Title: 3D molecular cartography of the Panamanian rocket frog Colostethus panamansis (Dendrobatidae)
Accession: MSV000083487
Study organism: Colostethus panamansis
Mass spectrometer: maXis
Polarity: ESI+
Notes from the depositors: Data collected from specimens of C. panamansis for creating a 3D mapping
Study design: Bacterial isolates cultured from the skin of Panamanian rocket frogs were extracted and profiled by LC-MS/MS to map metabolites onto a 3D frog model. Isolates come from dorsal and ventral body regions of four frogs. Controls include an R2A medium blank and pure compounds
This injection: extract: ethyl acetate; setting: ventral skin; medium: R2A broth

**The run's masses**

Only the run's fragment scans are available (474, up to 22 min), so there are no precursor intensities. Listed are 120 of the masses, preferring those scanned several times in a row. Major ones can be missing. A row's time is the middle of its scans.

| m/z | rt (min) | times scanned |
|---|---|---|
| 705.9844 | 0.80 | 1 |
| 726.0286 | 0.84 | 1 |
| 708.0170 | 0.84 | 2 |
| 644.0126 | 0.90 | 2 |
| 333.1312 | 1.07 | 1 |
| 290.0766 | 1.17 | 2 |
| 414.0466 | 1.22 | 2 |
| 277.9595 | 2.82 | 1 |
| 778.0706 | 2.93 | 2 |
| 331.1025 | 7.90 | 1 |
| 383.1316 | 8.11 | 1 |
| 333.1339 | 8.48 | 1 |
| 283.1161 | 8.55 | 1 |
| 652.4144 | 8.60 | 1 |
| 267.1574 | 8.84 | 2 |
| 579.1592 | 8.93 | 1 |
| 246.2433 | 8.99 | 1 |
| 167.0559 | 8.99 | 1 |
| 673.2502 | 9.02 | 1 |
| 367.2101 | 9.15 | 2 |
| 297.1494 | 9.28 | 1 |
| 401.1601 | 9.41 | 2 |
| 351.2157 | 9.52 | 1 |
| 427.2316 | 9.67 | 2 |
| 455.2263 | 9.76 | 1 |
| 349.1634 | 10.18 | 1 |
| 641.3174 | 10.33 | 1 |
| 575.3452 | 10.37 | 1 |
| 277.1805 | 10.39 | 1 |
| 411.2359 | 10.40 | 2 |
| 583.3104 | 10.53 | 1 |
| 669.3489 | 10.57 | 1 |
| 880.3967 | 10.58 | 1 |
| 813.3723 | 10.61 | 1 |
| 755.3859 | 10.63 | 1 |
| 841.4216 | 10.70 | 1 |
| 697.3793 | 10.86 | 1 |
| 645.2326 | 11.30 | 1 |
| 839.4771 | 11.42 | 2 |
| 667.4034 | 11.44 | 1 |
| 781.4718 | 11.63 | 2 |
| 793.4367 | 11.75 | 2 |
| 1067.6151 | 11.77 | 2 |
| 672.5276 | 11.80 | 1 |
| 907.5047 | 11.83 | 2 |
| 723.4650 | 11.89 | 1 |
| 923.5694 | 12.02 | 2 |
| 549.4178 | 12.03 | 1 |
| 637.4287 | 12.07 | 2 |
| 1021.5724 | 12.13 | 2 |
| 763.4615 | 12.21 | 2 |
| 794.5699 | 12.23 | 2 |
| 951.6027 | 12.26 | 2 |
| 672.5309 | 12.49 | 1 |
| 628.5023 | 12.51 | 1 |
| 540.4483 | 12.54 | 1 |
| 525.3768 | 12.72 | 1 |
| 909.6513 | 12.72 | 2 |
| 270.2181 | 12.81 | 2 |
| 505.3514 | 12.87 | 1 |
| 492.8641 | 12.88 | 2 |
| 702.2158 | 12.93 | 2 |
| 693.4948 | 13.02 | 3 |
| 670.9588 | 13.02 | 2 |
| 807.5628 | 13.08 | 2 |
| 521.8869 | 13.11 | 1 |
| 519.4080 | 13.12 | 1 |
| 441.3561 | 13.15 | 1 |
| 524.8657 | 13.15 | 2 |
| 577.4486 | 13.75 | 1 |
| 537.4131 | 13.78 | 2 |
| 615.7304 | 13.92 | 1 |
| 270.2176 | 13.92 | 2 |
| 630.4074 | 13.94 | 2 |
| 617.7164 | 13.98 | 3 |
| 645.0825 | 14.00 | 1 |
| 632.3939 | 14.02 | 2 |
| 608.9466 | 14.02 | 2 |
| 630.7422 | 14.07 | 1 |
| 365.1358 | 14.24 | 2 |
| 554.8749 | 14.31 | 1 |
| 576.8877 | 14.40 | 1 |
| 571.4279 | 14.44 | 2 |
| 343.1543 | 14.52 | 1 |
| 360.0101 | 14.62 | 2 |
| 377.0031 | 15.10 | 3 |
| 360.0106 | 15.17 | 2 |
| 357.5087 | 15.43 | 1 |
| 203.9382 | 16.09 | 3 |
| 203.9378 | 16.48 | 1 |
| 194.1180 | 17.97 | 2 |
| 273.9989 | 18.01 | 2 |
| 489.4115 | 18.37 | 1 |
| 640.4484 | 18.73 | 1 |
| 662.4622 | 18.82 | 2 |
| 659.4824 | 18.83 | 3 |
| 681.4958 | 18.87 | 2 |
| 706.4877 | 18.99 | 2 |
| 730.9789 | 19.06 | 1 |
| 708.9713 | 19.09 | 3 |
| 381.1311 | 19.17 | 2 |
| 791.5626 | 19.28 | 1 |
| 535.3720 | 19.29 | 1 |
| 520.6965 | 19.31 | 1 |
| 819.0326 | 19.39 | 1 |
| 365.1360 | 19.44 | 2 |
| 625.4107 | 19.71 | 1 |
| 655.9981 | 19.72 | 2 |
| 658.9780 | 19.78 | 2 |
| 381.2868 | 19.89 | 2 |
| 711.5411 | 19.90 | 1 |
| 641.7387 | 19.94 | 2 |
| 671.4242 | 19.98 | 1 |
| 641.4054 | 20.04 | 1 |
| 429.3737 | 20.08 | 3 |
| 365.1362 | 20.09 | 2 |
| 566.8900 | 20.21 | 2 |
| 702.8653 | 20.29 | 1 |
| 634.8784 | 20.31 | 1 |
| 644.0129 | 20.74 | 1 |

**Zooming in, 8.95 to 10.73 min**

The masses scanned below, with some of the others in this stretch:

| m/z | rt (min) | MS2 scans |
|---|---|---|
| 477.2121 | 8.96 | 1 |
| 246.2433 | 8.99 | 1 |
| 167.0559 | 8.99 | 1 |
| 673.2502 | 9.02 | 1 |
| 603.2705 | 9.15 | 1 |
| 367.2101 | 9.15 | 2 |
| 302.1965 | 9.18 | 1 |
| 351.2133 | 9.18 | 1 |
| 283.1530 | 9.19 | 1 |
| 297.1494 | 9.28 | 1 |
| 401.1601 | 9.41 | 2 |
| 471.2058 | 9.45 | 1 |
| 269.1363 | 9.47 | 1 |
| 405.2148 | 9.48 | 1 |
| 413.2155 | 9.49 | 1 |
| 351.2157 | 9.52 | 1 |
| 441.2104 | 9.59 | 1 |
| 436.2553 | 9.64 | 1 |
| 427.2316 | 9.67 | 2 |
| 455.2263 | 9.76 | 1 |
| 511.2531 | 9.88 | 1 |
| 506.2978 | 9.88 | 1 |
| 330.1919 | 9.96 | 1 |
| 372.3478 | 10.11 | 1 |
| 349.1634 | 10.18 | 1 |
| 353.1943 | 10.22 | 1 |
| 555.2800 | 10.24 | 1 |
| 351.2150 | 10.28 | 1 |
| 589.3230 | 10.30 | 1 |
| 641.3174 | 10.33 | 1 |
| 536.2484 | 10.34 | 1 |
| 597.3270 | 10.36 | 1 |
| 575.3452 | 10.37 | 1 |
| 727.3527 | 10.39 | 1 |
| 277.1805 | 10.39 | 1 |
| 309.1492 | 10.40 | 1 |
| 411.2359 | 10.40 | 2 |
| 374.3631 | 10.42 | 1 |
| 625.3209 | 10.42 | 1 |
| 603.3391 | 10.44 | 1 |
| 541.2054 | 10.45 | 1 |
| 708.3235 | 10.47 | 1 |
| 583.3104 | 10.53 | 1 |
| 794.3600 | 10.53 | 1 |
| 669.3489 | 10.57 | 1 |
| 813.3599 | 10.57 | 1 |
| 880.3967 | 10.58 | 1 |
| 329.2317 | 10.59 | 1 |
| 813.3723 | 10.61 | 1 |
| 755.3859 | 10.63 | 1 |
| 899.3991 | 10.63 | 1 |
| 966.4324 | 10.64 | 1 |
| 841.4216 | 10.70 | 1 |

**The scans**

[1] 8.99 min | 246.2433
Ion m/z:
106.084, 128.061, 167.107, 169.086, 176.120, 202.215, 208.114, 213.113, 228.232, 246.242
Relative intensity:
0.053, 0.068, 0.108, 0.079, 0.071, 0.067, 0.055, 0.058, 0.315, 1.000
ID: Tentative composition C14H32NO2+.

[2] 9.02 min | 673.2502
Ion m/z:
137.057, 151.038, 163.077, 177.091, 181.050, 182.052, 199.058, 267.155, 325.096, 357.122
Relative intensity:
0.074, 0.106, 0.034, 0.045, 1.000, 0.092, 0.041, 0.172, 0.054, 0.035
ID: C34H41O14+; most likely C34H40O14 as [M+H]+. No structure assigned. Confidence 0.90.
Peak assignments: 199.058 C9H11O5+ | 181.050 C9H9O4+ | 177.091 C11H13O2+ | 151.038 C8H7O3+

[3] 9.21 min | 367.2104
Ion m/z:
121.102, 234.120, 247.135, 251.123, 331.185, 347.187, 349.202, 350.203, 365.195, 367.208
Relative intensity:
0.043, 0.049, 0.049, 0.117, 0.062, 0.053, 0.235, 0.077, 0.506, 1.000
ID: Mass differences fit H2O to 349.202. Low-mass fragments fit 121.102 C9H13+. No formula scored well. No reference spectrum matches.

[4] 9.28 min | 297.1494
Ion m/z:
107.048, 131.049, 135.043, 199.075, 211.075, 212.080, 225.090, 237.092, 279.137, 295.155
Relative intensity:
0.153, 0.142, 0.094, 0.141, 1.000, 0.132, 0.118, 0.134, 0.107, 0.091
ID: Tentative composition C19H21O3+. Confidence 0.82.
Peak assignments: 279.137 C19H19O2+ (H2O lost) | 237.092 C16H13O2+ (C3H8O lost) | 225.090 C15H13O2+ (C4H8O lost) | 211.075 C14H11O2+ (C5H10O lost) | 199.075 C13H11O2+ (C6H10O lost) | 135.043 C8H7O2+ | 131.049 C9H7O+ | 107.048 C7H7O+

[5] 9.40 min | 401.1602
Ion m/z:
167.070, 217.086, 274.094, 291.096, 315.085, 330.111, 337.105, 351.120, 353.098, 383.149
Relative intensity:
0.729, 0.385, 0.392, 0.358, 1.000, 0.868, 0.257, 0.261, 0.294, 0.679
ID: Likely syringaresinol, COc1cc(C2OCC3C(c4cc(OC)c(O)c(OC)c4)OCC23)cc(OC)c1O or a close isomer (C22H26O8, [M+H-H2O]+). Confidence 0.73.
Possible structures for C22H26O8 [M+H-H2O]+ (probability): syringaresinol, COc1cc(C2OCC3C(c4cc(OC)c(O)c(OC)c4)OCC23)cc(OC)c1O: 26% | other: 74%
Peak assignments: 383.149 C22H23O6+ (H2O lost) | 353.098 C20H17O6+ | 351.120 C21H19O5+ | 337.105 C20H17O5+ | 315.085 C17H15O6+ (C5H10O lost) | 217.086 C13H13O3+ | 167.070 C9H11O3+

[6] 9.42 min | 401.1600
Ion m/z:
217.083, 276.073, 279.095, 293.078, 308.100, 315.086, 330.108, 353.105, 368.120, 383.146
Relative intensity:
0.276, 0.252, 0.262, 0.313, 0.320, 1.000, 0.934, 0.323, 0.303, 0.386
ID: Tentative composition C22H25O7+. Confidence 0.83.
Peak assignments: 383.146 C22H23O6+ (H2O lost) | 353.105 C20H17O6+ | 315.086 C17H15O6+ (C5H10O lost)

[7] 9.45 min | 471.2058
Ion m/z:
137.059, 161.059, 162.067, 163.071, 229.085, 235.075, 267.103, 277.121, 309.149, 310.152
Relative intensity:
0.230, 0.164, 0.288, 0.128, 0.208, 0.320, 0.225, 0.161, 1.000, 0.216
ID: Tentative composition C26H31O8+. Confidence 0.75.
Peak assignments: 309.149 C20H21O3+ | 277.121 C19H17O2+ | 267.103 C17H15O3+ | 235.075 C16H11O2+ | 229.085 C14H13O3+ | 161.059 C10H9O2+ | 137.059 C8H9O2+

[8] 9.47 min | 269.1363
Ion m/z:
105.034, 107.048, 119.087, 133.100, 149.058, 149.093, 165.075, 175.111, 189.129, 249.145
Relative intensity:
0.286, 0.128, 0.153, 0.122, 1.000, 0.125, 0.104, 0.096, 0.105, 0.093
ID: Formula candidates: C14H21O5+, score 0.12. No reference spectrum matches.

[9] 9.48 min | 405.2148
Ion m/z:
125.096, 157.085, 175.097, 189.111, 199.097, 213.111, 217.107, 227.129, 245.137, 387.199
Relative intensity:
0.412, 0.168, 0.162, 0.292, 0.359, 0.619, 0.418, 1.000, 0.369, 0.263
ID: Tentative composition C19H33O9+.
Peak assignments: 387.199 C19H31O8+ (H2O lost) | 245.137 C12H21O5+ | 227.129 C12H19O4+ | 217.107 C10H17O5+ | 213.111 C11H17O4+ | 199.097 C10H15O4+ | 189.111 C9H17O4+ | 175.097 C8H15O4+ | 157.085 C8H13O3+ | 125.096 C8H13O+

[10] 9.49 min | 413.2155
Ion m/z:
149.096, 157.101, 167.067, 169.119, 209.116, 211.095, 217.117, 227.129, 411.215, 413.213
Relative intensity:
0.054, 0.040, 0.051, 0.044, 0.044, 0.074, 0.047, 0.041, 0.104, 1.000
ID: Tentative composition C19H34NaO8+. Another ion of the same compound would help confirm this. Confidence 0.84.
Peak assignments: 413.213 C19H34NaO8+ (precursor) | 227.129 C12H19O4+ | 217.117 C12H18NaO2+ | 169.119 C8H18NaO2+ | 167.067 C7H12NaO3+ | 157.101 C12H13+

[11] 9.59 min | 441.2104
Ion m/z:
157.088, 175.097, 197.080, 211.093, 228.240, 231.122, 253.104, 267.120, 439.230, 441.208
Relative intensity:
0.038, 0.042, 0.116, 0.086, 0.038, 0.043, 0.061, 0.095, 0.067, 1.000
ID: Tentative composition C20H34NaO9+.
Peak assignments: 441.208 C20H34NaO9+ (precursor) | 211.093 C9H16NaO4+ | 175.097 C8H15O4+

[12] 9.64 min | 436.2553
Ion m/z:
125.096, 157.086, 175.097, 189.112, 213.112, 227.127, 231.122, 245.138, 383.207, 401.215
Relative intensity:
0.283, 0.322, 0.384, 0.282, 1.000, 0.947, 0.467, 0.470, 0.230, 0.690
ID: Tentative composition C20H38NO9+.
Peak assignments: 401.215 C20H33O8+ (H2O + NH3 lost) | 383.207 C20H31O7+ (2 H2O + NH3 lost) | 245.138 C12H21O5+ | 231.122 C11H19O5+ | 227.127 C12H19O4+ | 213.112 C11H17O4+ | 189.112 C9H17O4+ | 175.097 C8H15O4+ | 157.086 C8H13O3+ | 125.096 C8H13O+

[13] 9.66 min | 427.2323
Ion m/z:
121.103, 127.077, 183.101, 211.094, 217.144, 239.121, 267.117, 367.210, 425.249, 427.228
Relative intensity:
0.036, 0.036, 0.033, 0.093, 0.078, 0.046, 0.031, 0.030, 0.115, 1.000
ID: Tentative composition C20H36NaO8+. Another ion of the same compound would help confirm this. Confidence 0.89.
Peak assignments: 427.228 C20H36NaO8+ (precursor) | 217.144 C11H21O4+ | 211.094 C9H16NaO4+ | 183.101 C10H15O3+ | 127.077 C7H11O2+

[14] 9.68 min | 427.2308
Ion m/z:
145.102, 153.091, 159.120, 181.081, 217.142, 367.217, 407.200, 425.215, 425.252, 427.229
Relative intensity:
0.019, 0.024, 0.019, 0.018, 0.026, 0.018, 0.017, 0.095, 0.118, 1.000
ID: Ion formula C20H36NaO8+; adduct and structure open. Another ion of the same compound would help confirm this.

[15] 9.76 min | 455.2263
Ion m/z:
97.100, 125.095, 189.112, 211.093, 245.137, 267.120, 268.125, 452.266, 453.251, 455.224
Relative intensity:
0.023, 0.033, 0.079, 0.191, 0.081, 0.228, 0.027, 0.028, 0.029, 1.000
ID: Tentative composition C21H36NaO9+.
Peak assignments: 455.224 C21H36NaO9+ (precursor) | 267.120 C12H20NaO5+ | 211.093 C9H16NaO4+ | 189.112 C9H17O4+ | 97.100 C7H13+

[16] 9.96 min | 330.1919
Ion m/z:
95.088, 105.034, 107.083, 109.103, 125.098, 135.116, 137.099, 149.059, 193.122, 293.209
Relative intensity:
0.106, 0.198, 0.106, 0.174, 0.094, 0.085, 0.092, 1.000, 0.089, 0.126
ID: Tentative composition C16H28NO6+. Confidence 0.58.
Peak assignments: 193.122 C12H17O2+ | 149.059 C9H9O2+ | 135.116 C10H15+ | 125.098 C8H13O+ | 109.103 C8H13+ | 105.034 C7H5O+

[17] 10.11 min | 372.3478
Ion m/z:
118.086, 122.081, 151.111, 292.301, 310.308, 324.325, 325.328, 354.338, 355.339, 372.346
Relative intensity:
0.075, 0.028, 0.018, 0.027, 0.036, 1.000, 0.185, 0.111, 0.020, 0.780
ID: Tentatively N,N-bis(2-hydroxyethyl)octadec-9-en-1-amine oxide, CCCCCCCCC=CCCCCCCCC[N+]([O-])(CCO)CCO or a related isomer (C22H45NO3, [M+H]+). Confidence 0.58.
Peak assignments: 372.346 C22H46NO3+ (precursor) | 354.338 C22H44NO2+ (H2O lost) | 324.325 C21H42NO+ (CH4O2 lost) | 118.086 C5H12NO2+

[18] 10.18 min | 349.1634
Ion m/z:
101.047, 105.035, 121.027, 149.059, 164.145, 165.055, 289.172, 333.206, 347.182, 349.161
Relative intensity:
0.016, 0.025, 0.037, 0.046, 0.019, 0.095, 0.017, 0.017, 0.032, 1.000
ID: Low-mass fragments fit 164.145 C11H18N+. No formula scored well. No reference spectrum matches.

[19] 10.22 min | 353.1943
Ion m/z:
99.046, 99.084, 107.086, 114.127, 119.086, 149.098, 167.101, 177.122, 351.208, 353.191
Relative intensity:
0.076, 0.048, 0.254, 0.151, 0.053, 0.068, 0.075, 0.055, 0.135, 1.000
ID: Ion formula C17H30NaO6+; adduct and structure open. Another ion of the same compound would help confirm this.

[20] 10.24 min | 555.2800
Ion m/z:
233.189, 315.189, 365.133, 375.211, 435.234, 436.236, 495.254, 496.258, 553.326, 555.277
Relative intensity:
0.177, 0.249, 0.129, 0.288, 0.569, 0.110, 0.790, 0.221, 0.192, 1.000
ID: Mass differences fit C2H4O2 to 495.254. No formula scored well. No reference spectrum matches.

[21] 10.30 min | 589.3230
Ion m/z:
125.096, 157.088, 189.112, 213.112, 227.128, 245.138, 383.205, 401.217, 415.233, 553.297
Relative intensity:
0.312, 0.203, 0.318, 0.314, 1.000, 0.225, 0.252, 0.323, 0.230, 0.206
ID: Tentative composition C29H49O12+.
Peak assignments: 553.297 C29H45O10+ (2 H2O lost) | 415.233 C21H35O8+ | 401.217 C20H33O8+ | 383.205 C20H31O7+ | 245.138 C12H21O5+ | 227.128 C12H19O4+ | 213.112 C11H17O4+ | 189.112 C9H17O4+ | 157.088 C8H13O3+ | 125.096 C8H13O+

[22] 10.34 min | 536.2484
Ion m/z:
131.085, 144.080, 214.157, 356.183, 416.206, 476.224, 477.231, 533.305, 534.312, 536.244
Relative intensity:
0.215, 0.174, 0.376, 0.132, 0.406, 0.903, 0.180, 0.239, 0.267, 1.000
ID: Mass differences fit C2H4O2 to 476.224, C6H12O6 to 356.183. No formula scored well. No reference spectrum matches.

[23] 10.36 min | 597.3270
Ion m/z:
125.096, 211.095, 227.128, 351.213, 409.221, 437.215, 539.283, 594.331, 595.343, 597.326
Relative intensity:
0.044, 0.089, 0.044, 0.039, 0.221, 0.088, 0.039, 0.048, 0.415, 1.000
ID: Ion formula C29H50NaO11+; adduct and structure open. This scan alone may not settle the call. Confidence 0.90.
Peak assignments: 597.326 C29H50NaO11+ (precursor) | 437.215 C21H34NaO8+ | 227.128 C12H19O4+ | 125.096 C8H13O+

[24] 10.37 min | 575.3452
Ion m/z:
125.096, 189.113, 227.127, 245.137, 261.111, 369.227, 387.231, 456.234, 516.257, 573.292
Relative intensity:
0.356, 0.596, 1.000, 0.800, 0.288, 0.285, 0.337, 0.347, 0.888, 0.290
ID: Tentative composition C29H51O11+.
Peak assignments: 369.227 C20H33O6+ | 261.111 C15H17O4+ | 245.137 C12H21O5+ | 227.127 C12H19O4+ | 189.113 C9H17O4+ | 125.096 C8H13O+

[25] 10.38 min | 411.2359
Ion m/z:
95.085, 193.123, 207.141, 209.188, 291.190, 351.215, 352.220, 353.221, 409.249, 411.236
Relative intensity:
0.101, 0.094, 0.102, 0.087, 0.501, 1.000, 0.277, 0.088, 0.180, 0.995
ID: Mass differences fit C2H4O2 to 351.215. No formula scored well. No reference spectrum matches.

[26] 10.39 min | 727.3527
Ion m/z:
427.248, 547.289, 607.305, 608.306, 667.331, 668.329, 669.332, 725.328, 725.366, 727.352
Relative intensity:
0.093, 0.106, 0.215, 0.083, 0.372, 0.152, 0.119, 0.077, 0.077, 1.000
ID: Mass differences fit C2H4O2 to 667.331, C6H12O6 to 547.289. No formula scored well. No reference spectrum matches.

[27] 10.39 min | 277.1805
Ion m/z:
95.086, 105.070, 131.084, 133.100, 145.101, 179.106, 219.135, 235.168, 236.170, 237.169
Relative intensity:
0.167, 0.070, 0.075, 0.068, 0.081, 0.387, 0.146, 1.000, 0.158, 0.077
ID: C17H25O3+; most likely C17H24O3 as [M+H]+. No structure assigned. Confidence 0.82.
Peak assignments: 235.168 C15H23O2+ (C2H2O lost) | 179.106 C11H15O2+ (C6H10O lost) | 145.101 C11H13+ | 133.100 C10H13+ | 131.084 C10H11+ | 105.070 C8H9+ | 95.086 C7H11+

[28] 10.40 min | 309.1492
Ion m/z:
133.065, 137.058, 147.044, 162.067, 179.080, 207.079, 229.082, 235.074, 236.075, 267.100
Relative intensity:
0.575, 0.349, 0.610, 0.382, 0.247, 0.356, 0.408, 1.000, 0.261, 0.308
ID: Tentative composition C20H21O3+. Confidence 0.81.
Peak assignments: 267.100 C17H15O3+ (C3H6 lost) | 235.074 C16H11O2+ (C4H10O lost) | 207.079 C15H11O+ | 147.044 C9H7O2+ | 137.058 C8H9O2+ | 133.065 C9H9O+

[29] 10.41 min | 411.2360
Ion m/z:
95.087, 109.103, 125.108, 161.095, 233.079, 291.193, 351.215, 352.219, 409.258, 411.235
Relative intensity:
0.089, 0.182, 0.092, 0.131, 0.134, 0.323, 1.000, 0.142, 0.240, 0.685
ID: Mass differences fit C2H4O2 to 351.215. Low-mass fragments fit 109.103 C8H13+, 95.087 C7H11+. No formula scored well. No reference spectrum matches.

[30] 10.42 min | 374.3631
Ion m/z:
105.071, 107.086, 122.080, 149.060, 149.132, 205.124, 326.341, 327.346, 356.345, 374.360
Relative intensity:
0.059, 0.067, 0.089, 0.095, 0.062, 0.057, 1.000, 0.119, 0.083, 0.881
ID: Tentative composition C22H48NO3+. Confidence 0.58.
Peak assignments: 374.360 C22H48NO3+ (precursor) | 326.341 C21H44NO+ (CH4O2 lost) | 149.132 C11H17+ | 122.080 C4H12NO3+ | 107.086 C8H11+ | 105.071 C8H9+

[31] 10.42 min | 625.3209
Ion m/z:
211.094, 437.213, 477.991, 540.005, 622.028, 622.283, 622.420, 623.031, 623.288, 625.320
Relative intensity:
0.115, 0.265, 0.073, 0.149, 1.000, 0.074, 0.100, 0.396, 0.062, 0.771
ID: Tentative composition C30H50NaO12+. Another ion of the same compound would help confirm this. Some main peaks are unassigned, so the spectrum may be mixed.

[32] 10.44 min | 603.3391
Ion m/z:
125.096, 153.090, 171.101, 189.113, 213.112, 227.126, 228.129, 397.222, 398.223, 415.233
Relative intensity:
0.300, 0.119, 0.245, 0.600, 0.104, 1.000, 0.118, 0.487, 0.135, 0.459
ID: Tentative composition C30H51O12+.
Peak assignments: 415.233 C21H35O8+ | 397.222 C21H33O7+ | 227.126 C12H19O4+ | 213.112 C11H17O4+ | 189.113 C9H17O4+ | 171.101 C9H15O3+ | 153.090 C9H13O2+ | 125.096 C8H13O+

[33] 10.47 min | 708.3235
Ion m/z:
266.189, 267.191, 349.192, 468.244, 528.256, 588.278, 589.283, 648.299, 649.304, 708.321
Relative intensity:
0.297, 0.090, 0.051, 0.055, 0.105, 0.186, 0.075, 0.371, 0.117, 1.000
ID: Mass differences fit C2H4O2 to 648.299, C6H12O6 to 528.256. No formula scored well. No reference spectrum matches.

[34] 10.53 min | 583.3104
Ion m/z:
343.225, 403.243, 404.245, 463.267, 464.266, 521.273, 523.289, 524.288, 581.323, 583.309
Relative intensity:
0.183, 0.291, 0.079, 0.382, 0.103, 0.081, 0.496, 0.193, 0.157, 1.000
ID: Mass differences fit C2H4O2 to 523.289, C6H12O6 to 403.243. No formula scored well. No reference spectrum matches.

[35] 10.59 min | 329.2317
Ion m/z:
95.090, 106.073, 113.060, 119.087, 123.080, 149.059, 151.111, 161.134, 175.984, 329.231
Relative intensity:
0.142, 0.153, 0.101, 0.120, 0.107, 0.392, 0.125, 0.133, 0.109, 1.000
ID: Tentative composition C18H33O5+. The call may need more than this one scan.

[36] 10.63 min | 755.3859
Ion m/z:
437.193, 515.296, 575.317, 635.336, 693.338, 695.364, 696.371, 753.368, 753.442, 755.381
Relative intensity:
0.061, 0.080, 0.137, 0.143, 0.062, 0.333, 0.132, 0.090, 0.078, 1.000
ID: Mass differences fit C2H4O2 to 695.364, C6H12O6 to 575.317. No formula scored well. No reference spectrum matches.

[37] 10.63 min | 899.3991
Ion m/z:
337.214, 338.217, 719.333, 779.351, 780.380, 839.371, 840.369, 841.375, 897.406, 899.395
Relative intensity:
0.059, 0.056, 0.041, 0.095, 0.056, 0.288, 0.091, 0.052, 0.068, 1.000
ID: Mass differences fit C2H4O2 to 839.371, C6H12O6 to 719.333. No formula scored well. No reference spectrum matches.

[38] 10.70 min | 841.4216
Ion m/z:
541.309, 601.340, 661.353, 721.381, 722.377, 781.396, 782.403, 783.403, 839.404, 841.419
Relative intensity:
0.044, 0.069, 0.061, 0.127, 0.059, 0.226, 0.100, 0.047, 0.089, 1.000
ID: Mass differences fit C2H4O2 to 781.396, C6H12O6 to 661.353. No formula scored well. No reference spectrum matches.

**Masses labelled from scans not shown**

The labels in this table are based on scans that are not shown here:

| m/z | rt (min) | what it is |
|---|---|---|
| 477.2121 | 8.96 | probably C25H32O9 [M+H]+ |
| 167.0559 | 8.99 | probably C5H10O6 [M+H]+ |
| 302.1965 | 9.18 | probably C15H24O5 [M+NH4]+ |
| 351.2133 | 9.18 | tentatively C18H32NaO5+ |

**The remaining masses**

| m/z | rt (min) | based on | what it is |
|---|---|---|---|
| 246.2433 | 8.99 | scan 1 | tentatively C14H32NO2+ |
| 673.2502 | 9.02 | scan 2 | probably C34H40O14 [M+H]+ |
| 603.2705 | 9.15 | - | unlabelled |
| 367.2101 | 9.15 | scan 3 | unlabelled |
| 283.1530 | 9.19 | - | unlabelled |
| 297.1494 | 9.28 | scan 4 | tentatively C19H21O3+ |
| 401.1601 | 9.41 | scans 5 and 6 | likely syringaresinol or an isomer, C22H26O8 [M+H-H2O]+ |
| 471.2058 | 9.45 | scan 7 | tentatively C26H31O8+ |
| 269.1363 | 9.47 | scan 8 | unlabelled |
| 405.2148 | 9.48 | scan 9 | tentatively C19H33O9+ |
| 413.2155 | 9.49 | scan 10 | tentatively C19H34NaO8+ |
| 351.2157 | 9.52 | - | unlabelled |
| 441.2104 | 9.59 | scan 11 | tentatively C20H34NaO9+ |
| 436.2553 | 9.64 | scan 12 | tentatively C20H38NO9+ |
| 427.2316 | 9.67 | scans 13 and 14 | tentatively C20H36NaO8+ |
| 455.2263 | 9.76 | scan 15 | tentatively C21H36NaO9+ |
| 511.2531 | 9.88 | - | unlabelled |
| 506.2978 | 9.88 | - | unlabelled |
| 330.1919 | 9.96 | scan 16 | tentatively C16H28NO6+ |
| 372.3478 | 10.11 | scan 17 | tentatively N,N-bis(2-hydroxyethyl)octadec-9-en-1-amine oxide or an isomer, C22H45NO3 [M+H]+, usually a lab contaminant |
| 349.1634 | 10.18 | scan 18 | unlabelled |
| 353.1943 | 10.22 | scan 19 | probably C17H30NaO6+ |
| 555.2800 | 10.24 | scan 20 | unlabelled |
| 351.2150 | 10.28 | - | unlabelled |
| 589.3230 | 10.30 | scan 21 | tentatively C29H49O12+ |
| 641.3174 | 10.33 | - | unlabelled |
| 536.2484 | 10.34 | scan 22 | unlabelled |
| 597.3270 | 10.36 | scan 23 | probably C29H50NaO11+ |
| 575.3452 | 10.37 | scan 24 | tentatively C29H51O11+ |
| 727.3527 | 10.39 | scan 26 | unlabelled |
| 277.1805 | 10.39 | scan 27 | probably C17H24O3 [M+H]+ |
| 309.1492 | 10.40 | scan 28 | tentatively C20H21O3+ |
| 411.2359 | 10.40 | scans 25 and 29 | unlabelled |
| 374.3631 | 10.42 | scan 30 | tentatively C22H48NO3+ |
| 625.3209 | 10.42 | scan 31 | tentatively C30H50NaO12+ (the spectrum may be mixed) |
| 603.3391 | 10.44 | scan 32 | tentatively C30H51O12+ |
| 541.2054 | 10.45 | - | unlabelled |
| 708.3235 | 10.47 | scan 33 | unlabelled |
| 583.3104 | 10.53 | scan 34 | unlabelled |
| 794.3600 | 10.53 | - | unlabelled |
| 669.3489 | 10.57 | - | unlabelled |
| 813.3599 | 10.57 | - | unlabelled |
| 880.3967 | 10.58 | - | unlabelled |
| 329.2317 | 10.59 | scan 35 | tentatively C18H33O5+ |
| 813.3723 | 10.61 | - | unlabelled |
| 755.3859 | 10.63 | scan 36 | unlabelled |
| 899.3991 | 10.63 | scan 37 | unlabelled |
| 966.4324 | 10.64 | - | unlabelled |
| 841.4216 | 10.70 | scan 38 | unlabelled |